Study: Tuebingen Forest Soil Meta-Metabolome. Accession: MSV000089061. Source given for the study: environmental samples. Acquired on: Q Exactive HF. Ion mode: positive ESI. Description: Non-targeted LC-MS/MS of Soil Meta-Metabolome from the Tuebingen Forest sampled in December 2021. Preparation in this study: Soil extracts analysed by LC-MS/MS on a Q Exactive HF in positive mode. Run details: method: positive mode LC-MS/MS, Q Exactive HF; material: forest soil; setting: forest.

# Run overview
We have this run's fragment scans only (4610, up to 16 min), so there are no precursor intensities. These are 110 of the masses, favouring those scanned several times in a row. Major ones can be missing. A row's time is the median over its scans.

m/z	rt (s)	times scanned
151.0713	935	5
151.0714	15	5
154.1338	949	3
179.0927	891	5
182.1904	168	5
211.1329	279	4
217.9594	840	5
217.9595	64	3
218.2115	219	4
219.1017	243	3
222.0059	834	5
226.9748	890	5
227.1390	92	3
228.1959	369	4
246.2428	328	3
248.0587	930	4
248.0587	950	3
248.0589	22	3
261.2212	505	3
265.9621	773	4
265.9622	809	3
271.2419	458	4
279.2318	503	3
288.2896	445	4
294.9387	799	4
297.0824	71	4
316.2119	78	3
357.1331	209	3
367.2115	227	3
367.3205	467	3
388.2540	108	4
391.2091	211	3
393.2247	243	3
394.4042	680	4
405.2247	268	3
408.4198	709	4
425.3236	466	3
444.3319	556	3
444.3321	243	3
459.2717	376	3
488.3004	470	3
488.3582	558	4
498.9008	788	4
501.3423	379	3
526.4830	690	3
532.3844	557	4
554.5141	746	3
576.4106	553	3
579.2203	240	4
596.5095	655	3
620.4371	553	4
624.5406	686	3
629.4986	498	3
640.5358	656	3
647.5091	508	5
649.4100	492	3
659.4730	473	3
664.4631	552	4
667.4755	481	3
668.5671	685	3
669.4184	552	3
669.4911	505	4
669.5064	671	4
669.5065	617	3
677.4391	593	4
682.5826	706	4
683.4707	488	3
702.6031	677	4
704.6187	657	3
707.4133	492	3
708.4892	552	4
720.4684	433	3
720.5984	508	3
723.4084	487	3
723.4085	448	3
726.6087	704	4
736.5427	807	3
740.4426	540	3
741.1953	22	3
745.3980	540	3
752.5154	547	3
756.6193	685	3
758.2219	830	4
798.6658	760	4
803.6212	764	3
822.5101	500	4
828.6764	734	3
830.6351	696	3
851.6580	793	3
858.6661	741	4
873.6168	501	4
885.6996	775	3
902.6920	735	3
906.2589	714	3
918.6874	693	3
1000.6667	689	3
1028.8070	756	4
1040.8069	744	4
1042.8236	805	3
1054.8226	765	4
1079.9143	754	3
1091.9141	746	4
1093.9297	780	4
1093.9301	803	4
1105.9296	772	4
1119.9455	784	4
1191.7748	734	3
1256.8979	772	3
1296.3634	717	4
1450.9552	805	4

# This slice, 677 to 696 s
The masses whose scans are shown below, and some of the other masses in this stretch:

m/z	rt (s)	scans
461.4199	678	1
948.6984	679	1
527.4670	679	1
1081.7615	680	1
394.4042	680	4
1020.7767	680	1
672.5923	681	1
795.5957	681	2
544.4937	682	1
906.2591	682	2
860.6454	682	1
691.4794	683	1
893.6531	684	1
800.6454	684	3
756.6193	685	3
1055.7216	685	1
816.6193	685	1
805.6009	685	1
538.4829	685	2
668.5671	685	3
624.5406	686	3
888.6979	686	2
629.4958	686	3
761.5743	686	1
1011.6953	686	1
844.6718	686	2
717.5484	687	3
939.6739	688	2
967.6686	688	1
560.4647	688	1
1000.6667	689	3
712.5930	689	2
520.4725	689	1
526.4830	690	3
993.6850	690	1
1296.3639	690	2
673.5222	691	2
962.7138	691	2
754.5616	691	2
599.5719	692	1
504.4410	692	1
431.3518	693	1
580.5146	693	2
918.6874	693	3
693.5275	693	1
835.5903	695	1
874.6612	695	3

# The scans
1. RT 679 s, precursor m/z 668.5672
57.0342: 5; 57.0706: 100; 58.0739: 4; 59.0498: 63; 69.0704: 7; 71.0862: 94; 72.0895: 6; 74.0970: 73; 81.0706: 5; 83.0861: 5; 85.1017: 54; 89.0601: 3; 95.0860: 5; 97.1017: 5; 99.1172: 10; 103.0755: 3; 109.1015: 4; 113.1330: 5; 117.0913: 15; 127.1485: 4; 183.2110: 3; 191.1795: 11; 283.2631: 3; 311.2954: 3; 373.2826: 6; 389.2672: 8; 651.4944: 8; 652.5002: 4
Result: Composition C36H78NO9+; not identified further.
Fragment ions:
  191.1795 C14H23+
  127.1485 C9H19+
  117.0913 C6H13O2+
  113.1330 C8H17+
  109.1015 C8H13+
  99.1172 C7H15+
  97.1017 C7H13+
  95.0860 C7H11+
  85.1017 C6H13+
  83.0861 C6H11+
  81.0706 C6H9+
  71.0862 C5H11+
  69.0704 C5H9+
  59.0498 C3H7O+
  57.0706 C4H9+
  57.0342 C3H5O+

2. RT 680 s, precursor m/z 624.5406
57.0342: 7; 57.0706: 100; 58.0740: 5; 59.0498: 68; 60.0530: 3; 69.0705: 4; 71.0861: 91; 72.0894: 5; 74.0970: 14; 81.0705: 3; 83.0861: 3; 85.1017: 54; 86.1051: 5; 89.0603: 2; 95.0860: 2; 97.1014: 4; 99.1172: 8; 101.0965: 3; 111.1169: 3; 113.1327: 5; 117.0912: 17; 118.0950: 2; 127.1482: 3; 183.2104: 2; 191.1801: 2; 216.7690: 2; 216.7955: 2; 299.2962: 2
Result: Best ion formula, uncertain: C34H74NO8+.
Fragment ions:
  117.0912 C6H13O2+
  113.1327 C8H17+
  99.1172 C7H15+
  85.1017 C6H13+
  71.0861 C5H11+
  69.0705 C5H9+
  59.0498 C3H7O+
  57.0706 C4H9+
  57.0342 C3H5O+
Candidates for C34H70O8 [M+NH4]+, with the chance of each:
  CCCCCCCCCCCCCCCOCC(C)OCC(C)OCC(C)OCC(C)OCC(C)OCCOCCO (6%)
  CCCCCCCCCCCCCOCC(C)OCC(C)OCC(C)OCC(C)OCC(C)OCC(C)OCC(C)O (in silico) (6%)
  CCCCCCCCCCCCCCCCOCC(C)OCC(C)OCC(C)OCC(C)OCCOCCOCCO (in silico) (5%)
  not listed (83%)

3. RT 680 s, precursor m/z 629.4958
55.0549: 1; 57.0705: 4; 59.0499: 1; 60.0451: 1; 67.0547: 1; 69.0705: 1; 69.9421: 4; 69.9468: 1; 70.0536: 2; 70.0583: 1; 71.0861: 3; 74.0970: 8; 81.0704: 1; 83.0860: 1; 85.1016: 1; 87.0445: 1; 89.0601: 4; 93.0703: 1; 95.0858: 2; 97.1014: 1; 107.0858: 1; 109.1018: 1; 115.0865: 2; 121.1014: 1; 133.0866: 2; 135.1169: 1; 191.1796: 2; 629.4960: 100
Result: Fragments with one fitting formula: 115.0865 C5H11N2O+, 107.0858 C8H11+, 97.1014 C7H13+, 95.0858 C7H11+, 93.0703 C7H9+, 89.0601 C4H9O2+, 87.0445 C4H7O2+, 85.1016 C6H13+, 83.0860 C6H11+, 81.0704 C6H9+, 67.0547 C5H7+. No confident formula. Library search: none.

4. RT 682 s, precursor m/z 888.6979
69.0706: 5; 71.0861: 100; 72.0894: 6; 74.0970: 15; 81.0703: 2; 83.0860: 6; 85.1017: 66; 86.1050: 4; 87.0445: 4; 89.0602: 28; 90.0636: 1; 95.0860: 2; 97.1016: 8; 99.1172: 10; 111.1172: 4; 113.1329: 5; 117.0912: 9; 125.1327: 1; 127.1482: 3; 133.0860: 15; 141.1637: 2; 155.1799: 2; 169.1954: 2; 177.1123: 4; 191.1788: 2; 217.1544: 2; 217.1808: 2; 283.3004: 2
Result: Fragments with one fitting formula: 117.0912 C6H13O2+, 113.1329 C8H17+, 99.1172 C7H15+, 97.1016 C7H13+, 89.0602 C4H9O2+, 85.1017 C6H13+, 83.0860 C6H11+. No confident formula. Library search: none.

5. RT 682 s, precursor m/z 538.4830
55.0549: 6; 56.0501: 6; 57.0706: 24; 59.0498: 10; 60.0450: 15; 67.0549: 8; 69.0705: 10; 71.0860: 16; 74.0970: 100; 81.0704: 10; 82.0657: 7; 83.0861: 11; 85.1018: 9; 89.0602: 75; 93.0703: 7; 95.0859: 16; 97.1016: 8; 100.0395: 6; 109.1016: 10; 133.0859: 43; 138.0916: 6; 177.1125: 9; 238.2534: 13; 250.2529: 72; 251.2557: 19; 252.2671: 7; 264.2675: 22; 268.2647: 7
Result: Best ion formula, uncertain: C33H64NO4+.
Fragment ions:
  268.2647 C17H34NO+
  250.2529 C17H32N+
  238.2534 C16H32N+
  138.0916 C8H12NO+
  109.1016 C8H13+
  100.0395 C4H6NO2+
  97.1016 C7H13+
  95.0859 C7H11+
  93.0703 C7H9+
  85.1018 C6H13+
  83.0861 C6H11+
  82.0657 C5H8N+
  81.0704 C6H9+
  74.0970 C4H12N+
  71.0860 C5H11+
  69.0705 C5H9+
  67.0549 C5H7+
  60.0450 C2H6NO+
  59.0498 C3H7O+
  57.0706 C4H9+
  56.0501 C3H6N+
  55.0549 C4H7+

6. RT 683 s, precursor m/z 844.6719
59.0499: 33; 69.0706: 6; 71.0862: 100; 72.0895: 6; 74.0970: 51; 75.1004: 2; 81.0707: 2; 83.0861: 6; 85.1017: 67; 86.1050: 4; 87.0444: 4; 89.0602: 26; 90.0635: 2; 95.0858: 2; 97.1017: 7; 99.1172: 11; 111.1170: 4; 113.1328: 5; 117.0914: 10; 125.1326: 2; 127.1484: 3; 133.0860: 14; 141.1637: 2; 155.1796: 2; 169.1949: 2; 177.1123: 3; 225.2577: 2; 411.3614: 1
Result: Composition C44H94NO13+; not identified further.
Fragment ions:
  117.0914 C6H13O2+
  113.1328 C8H17+
  99.1172 C7H15+
  97.1017 C7H13+
  85.1017 C6H13+
  83.0861 C6H11+
  71.0862 C5H11+
  69.0706 C5H9+
  59.0499 C3H7O+

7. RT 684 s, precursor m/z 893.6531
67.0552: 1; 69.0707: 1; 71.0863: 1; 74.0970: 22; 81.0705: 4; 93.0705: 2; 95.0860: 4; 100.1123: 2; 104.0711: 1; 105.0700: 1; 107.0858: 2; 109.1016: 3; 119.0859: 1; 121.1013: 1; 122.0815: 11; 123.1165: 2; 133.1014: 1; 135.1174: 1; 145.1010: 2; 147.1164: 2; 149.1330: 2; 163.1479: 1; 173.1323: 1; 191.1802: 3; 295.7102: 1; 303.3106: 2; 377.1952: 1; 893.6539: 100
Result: Fragments with one fitting formula: 173.1323 C13H17+, 163.1479 C12H19+, 149.1330 C11H17+, 122.0815 C4H12NO3+, 119.0859 C9H11+, 109.1016 C8H13+, 107.0858 C8H11+, 105.0700 C8H9+, 104.0711 C4H10NO2+, 100.1123 C6H14N+, 95.0860 C7H11+. No confident formula. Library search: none.

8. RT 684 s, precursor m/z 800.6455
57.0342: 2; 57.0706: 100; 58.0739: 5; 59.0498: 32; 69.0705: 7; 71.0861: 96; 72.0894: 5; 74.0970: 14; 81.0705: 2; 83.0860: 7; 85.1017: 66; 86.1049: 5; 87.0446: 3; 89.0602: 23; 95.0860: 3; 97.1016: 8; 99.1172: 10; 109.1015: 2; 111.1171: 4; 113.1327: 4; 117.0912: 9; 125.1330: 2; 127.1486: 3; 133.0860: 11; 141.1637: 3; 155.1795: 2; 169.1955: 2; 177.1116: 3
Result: C42H90NO12+; most likely C42H86O12 as [M+NH4]+. No structure assigned.
Fragment ions:
  117.0912 C6H13O2+
  113.1327 C8H17+
  111.1171 C8H15+
  99.1172 C7H15+
  97.1016 C7H13+
  85.1017 C6H13+
  83.0860 C6H11+
  71.0861 C5H11+
  69.0705 C5H9+
  59.0498 C3H7O+
  57.0706 C4H9+

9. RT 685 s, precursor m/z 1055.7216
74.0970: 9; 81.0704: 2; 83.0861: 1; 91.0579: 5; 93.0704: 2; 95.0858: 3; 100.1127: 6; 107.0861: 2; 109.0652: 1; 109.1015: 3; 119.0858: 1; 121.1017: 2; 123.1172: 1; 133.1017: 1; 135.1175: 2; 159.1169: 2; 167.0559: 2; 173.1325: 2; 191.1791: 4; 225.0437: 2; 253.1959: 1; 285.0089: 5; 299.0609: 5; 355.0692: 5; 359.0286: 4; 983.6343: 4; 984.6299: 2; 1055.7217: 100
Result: Fragments with one fitting formula: 173.1325 C13H17+, 119.0858 C9H11+, 109.1015 C8H13+, 109.0652 C7H9O+, 107.0861 C8H11+, 95.0858 C7H11+, 93.0704 C7H9+, 83.0861 C6H11+, 81.0704 C6H9+. No confident formula. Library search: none.

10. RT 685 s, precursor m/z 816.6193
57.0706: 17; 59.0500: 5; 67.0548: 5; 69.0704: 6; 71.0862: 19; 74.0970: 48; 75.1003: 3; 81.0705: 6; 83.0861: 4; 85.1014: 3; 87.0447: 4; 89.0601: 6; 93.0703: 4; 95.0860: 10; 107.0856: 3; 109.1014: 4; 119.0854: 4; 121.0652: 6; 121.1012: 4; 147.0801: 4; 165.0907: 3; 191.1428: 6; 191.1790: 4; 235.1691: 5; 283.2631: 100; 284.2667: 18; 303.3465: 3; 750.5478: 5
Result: Fragments with one fitting formula: 121.0652 C8H9O+, 95.0860 C7H11+, 89.0601 C4H9O2+, 69.0704 C5H9+. No confident formula. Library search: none.

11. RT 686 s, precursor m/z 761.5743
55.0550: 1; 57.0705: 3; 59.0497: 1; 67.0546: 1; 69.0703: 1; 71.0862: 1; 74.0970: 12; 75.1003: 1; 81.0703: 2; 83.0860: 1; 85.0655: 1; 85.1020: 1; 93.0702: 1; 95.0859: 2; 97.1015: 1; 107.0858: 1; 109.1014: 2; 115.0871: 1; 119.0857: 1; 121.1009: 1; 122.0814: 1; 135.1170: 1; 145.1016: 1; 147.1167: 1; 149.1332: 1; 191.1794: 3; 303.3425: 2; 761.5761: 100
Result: Composition C40H82NaO11+; not identified further. This ion alone may not settle the call.

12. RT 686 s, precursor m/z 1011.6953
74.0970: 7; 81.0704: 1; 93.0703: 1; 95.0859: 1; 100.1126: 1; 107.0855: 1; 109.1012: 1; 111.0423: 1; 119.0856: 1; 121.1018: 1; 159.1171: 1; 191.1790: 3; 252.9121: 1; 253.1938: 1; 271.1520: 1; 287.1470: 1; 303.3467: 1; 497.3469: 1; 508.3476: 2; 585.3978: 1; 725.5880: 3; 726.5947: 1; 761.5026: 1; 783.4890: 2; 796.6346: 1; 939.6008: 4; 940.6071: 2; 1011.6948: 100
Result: Fragments with one fitting formula: 119.0856 C9H11+, 109.1012 C8H13+, 107.0855 C8H11+, 100.1126 C6H14N+, 95.0859 C7H11+, 93.0703 C7H9+, 81.0704 C6H9+. No confident formula. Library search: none.

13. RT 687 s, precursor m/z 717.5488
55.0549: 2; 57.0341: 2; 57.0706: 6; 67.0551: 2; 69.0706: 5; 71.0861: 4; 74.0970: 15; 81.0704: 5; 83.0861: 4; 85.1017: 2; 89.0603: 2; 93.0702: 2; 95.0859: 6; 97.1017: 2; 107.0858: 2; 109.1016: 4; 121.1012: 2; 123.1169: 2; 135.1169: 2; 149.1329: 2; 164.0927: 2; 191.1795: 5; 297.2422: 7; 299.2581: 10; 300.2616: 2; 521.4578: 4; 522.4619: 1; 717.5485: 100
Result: C38H78NaO10+; most likely C38H78O10 as [M+Na]+. No structure assigned. This ion alone may not settle the call.
Fragment ions:
  717.5485 C38H78NaO10+ (precursor)
  299.2581 C18H35O3+
  297.2422 C18H33O3+
  191.1795 C14H23+
  149.1329 C11H17+
  109.1016 C8H13+
  107.0858 C8H11+
  97.1017 C7H13+
  95.0859 C7H11+
  93.0702 C7H9+
  85.1017 C6H13+
  83.0861 C6H11+
  81.0704 C6H9+
  71.0861 C5H11+
  69.0706 C5H9+
  67.0551 C5H7+
  57.0706 C4H9+
  57.0341 C3H5O+
  55.0549 C4H7+

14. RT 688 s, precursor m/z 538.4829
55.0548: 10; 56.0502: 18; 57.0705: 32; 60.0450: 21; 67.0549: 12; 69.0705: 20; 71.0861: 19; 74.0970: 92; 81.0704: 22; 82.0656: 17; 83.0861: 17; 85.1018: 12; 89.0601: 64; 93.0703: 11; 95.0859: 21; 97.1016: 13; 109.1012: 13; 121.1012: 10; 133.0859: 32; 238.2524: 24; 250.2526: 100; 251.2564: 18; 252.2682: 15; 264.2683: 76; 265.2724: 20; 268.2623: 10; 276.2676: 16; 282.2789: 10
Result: Best ion formula, uncertain: C33H64NO4+.
Fragment ions:
  282.2789 C18H36NO+
  264.2683 C18H34N+
  252.2682 C17H34N+
  250.2526 C17H32N+
  238.2524 C16H32N+
  109.1012 C8H13+
  97.1016 C7H13+
  95.0859 C7H11+
  93.0703 C7H9+
  85.1018 C6H13+
  83.0861 C6H11+
  82.0656 C5H8N+
  81.0704 C6H9+
  74.0970 C4H12N+
  71.0861 C5H11+
  69.0705 C5H9+
  67.0549 C5H7+
  60.0450 C2H6NO+
  57.0705 C4H9+
  56.0502 C3H6N+
  55.0548 C4H7+

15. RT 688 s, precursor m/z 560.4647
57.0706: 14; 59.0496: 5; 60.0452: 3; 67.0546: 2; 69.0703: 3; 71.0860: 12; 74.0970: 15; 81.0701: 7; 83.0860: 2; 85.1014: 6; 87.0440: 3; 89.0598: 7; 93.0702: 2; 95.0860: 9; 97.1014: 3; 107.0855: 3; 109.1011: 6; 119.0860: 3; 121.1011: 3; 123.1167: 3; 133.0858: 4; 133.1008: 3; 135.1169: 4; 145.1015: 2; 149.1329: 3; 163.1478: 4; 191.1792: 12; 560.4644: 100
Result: Tentatively the lipid Cer 33:2;O3 (C33H63NO4, [M+Na]+). This ion alone may not settle the call.
Fragment ions:
  560.4644 C33H63NNaO4+ (precursor)
  191.1792 C14H23+
  163.1478 C12H19+
  149.1329 C11H17+
  119.0860 C9H11+
  109.1011 C8H13+
  107.0855 C8H11+
  97.1014 C7H13+
  95.0860 C7H11+
  93.0702 C7H9+
  87.0440 C4H7O2+
  85.1014 C6H13+
  83.0860 C6H11+
  81.0701 C6H9+
  74.0970 C4H12N+
  71.0860 C5H11+
  69.0703 C5H9+
  67.0546 C5H7+
  60.0452 C2H6NO+
  59.0496 C3H7O+
  57.0706 C4H9+

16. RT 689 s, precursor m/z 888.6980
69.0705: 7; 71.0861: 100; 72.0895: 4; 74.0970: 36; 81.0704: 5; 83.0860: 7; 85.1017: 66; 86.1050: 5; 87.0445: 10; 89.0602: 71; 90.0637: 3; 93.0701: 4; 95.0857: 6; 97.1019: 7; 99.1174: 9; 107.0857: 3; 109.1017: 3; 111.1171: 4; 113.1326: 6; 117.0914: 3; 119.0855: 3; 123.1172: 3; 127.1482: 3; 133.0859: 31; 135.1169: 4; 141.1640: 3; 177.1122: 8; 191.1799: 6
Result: Fragments with one fitting formula: 113.1326 C8H17+, 99.1174 C7H15+, 95.0857 C7H11+, 89.0602 C4H9O2+, 87.0445 C4H7O2+, 85.1017 C6H13+, 83.0860 C6H11+. No confident formula. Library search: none.

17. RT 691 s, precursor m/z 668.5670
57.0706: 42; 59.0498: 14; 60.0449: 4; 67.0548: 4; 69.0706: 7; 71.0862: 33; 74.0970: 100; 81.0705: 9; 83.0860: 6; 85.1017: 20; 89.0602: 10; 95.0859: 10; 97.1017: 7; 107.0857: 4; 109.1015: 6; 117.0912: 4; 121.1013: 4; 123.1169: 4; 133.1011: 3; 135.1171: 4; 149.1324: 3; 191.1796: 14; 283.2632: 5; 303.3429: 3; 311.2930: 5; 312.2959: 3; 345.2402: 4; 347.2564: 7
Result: Composition C36H78NO9+; not identified further. Class: Organooxygen compounds. A better scan would help confirm this.
Fragment ions:
  283.2632 C18H35O2+
  191.1796 C14H23+
  117.0912 C6H13O2+
  109.1015 C8H13+
  97.1017 C7H13+
  95.0859 C7H11+
  85.1017 C6H13+
  83.0860 C6H11+
  81.0705 C6H9+
  71.0862 C5H11+
  69.0706 C5H9+
  59.0498 C3H7O+
  57.0706 C4H9+

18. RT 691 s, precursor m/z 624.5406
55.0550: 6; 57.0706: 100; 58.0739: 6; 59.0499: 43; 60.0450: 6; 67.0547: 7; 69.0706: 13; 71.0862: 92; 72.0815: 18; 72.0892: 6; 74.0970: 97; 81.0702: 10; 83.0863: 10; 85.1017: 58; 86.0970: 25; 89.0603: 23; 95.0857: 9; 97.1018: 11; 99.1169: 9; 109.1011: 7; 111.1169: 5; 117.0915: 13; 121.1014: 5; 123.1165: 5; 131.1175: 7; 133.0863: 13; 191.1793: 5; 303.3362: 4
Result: Best ion formula, uncertain: C34H74NO8+.
Fragment ions:
  191.1793 C14H23+
  117.0915 C6H13O2+
  111.1169 C8H15+
  109.1011 C8H13+
  99.1169 C7H15+
  97.1018 C7H13+
  95.0857 C7H11+
  85.1017 C6H13+
  83.0863 C6H11+
  81.0702 C6H9+
  71.0862 C5H11+
  69.0706 C5H9+
  67.0547 C5H7+
  59.0499 C3H7O+
  57.0706 C4H9+
  55.0550 C4H7+

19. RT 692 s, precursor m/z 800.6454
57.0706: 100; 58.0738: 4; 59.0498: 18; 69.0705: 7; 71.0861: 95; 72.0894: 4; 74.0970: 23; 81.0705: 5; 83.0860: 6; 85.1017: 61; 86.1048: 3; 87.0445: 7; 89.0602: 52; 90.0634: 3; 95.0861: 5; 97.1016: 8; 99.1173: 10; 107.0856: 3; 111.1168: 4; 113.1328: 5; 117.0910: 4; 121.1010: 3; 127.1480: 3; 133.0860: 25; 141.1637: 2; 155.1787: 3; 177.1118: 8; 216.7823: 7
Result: Composition C42H90NO12+; not identified further.
Fragment ions:
  113.1328 C8H17+
  99.1173 C7H15+
  97.1016 C7H13+
  95.0861 C7H11+
  87.0445 C4H7O2+
  85.1017 C6H13+
  83.0860 C6H11+
  81.0705 C6H9+
  71.0861 C5H11+
  69.0705 C5H9+
  59.0498 C3H7O+
  57.0706 C4H9+

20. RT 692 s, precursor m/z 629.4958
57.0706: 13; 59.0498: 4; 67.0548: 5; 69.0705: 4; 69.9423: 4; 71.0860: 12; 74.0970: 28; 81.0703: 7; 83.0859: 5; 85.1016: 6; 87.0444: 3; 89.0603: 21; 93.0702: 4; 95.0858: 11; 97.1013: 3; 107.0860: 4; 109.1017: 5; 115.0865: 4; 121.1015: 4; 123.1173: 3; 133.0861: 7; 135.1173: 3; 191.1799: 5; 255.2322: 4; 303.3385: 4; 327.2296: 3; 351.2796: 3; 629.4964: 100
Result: Fragments with one fitting formula: 115.0865 C5H11N2O+, 109.1017 C8H13+, 107.0860 C8H11+, 97.1013 C7H13+, 95.0858 C7H11+, 93.0702 C7H9+, 89.0603 C4H9O2+, 87.0444 C4H7O2+, 85.1016 C6H13+, 83.0859 C6H11+, 81.0703 C6H9+, 71.0860 C5H11+. No confident formula. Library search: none.

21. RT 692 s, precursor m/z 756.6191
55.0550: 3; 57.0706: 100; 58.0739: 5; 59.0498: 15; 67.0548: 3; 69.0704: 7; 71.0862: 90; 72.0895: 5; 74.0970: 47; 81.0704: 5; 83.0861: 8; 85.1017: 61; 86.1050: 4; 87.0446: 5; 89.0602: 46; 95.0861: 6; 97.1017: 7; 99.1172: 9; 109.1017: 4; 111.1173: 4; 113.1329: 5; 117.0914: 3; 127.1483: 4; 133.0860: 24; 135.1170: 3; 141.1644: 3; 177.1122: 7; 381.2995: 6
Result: Best ion formula, uncertain: C40H86NO11+. A better scan would help confirm this.
Fragment ions:
  381.2995 C23H41O4+
  113.1329 C8H17+
  99.1172 C7H15+
  97.1017 C7H13+
  95.0861 C7H11+
  87.0446 C4H7O2+
  85.1017 C6H13+
  83.0861 C6H11+
  81.0704 C6H9+
  71.0862 C5H11+
  69.0704 C5H9+
  59.0498 C3H7O+
  57.0706 C4H9+

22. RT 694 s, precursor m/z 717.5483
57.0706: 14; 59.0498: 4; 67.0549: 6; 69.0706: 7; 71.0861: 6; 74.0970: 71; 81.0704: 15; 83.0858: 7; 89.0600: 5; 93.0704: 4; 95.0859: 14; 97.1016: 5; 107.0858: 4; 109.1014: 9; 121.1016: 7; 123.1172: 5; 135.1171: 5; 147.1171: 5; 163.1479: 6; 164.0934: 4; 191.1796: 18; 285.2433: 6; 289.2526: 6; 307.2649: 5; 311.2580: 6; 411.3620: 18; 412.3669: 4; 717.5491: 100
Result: Best ion formula, uncertain: C38H78NaO10+. This ion alone may not settle the call.
Fragment ions:
  717.5491 C38H78NaO10+ (precursor)
  311.2580 C19H35O3+
  289.2526 C20H33O+
  285.2433 C17H33O3+
  191.1796 C14H23+
  163.1479 C12H19+
  109.1014 C8H13+
  107.0858 C8H11+
  97.1016 C7H13+
  95.0859 C7H11+
  93.0704 C7H9+
  83.0858 C6H11+
  81.0704 C6H9+
  71.0861 C5H11+
  69.0706 C5H9+
  67.0549 C5H7+
  59.0498 C3H7O+
  57.0706 C4H9+

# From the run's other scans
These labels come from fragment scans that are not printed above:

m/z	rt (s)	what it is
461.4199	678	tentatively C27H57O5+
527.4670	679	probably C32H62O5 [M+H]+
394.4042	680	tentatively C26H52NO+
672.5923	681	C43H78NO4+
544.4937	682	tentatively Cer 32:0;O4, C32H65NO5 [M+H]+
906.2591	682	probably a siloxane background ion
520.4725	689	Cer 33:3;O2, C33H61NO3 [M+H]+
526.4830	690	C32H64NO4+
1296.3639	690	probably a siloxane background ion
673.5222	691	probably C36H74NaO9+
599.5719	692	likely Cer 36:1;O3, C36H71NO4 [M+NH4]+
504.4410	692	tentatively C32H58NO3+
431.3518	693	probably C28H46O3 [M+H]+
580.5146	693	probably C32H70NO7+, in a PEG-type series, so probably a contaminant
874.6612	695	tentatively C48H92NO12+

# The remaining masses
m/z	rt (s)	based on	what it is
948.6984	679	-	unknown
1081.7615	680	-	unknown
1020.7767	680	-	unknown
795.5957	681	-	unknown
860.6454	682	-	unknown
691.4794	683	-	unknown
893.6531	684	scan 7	unknown
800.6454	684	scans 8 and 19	probably C42H86O12 [M+NH4]+, in a PEG-type series, so probably a contaminant
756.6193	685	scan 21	tentatively C40H86NO11+, in a PEG-type series, so probably a contaminant
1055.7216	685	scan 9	unknown
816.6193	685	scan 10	unknown
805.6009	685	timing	probably [M+Na]+ of the molecule that gives 800.6454 (C42H86O12), in a PEG-type series, so probably a contaminant
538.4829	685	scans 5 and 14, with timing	probably [M+H]+ of the molecule that gives 560.4647 (tentatively Cer 33:2;O3)
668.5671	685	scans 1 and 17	C36H78NO9+, in a PEG-type series, so probably a contaminant
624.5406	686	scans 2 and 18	tentatively C34H74NO8+, in a PEG-type series, so probably a contaminant
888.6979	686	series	likely an ethoxylated polymer, in a series with steps of C2H4O
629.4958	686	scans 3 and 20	unknown
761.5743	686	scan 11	probably C40H82NaO11+
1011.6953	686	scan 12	unknown
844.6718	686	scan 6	C44H94NO13+, in a PEG-type series, so probably a contaminant
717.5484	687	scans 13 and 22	probably C38H78O10 [M+Na]+
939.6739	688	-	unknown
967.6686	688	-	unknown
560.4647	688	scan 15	tentatively Cer 33:2;O3, C33H63NO4 [M+Na]+
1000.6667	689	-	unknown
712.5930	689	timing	probably [M+NH4]+ of the molecule that gives 717.5484 (C38H78O10)
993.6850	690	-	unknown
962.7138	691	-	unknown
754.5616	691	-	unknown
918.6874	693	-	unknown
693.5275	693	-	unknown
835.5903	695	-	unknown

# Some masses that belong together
- At 684 s, 2 masses probably come from one molecule, C42H86O12, in a PEG-type series, so probably a contaminant: 800.6454 [M+NH4]+ and 805.6009 [M+Na]+.
- At 687 s, 2 masses probably come from one molecule, C38H78O10: 717.5484 [M+Na]+ and 712.5930 [M+NH4]+.
- At 688 s, 2 masses probably come from one molecule, tentatively Cer 33:2;O3 (C33H63NO4): 560.4647 [M+Na]+ and 538.4829 [M+H]+.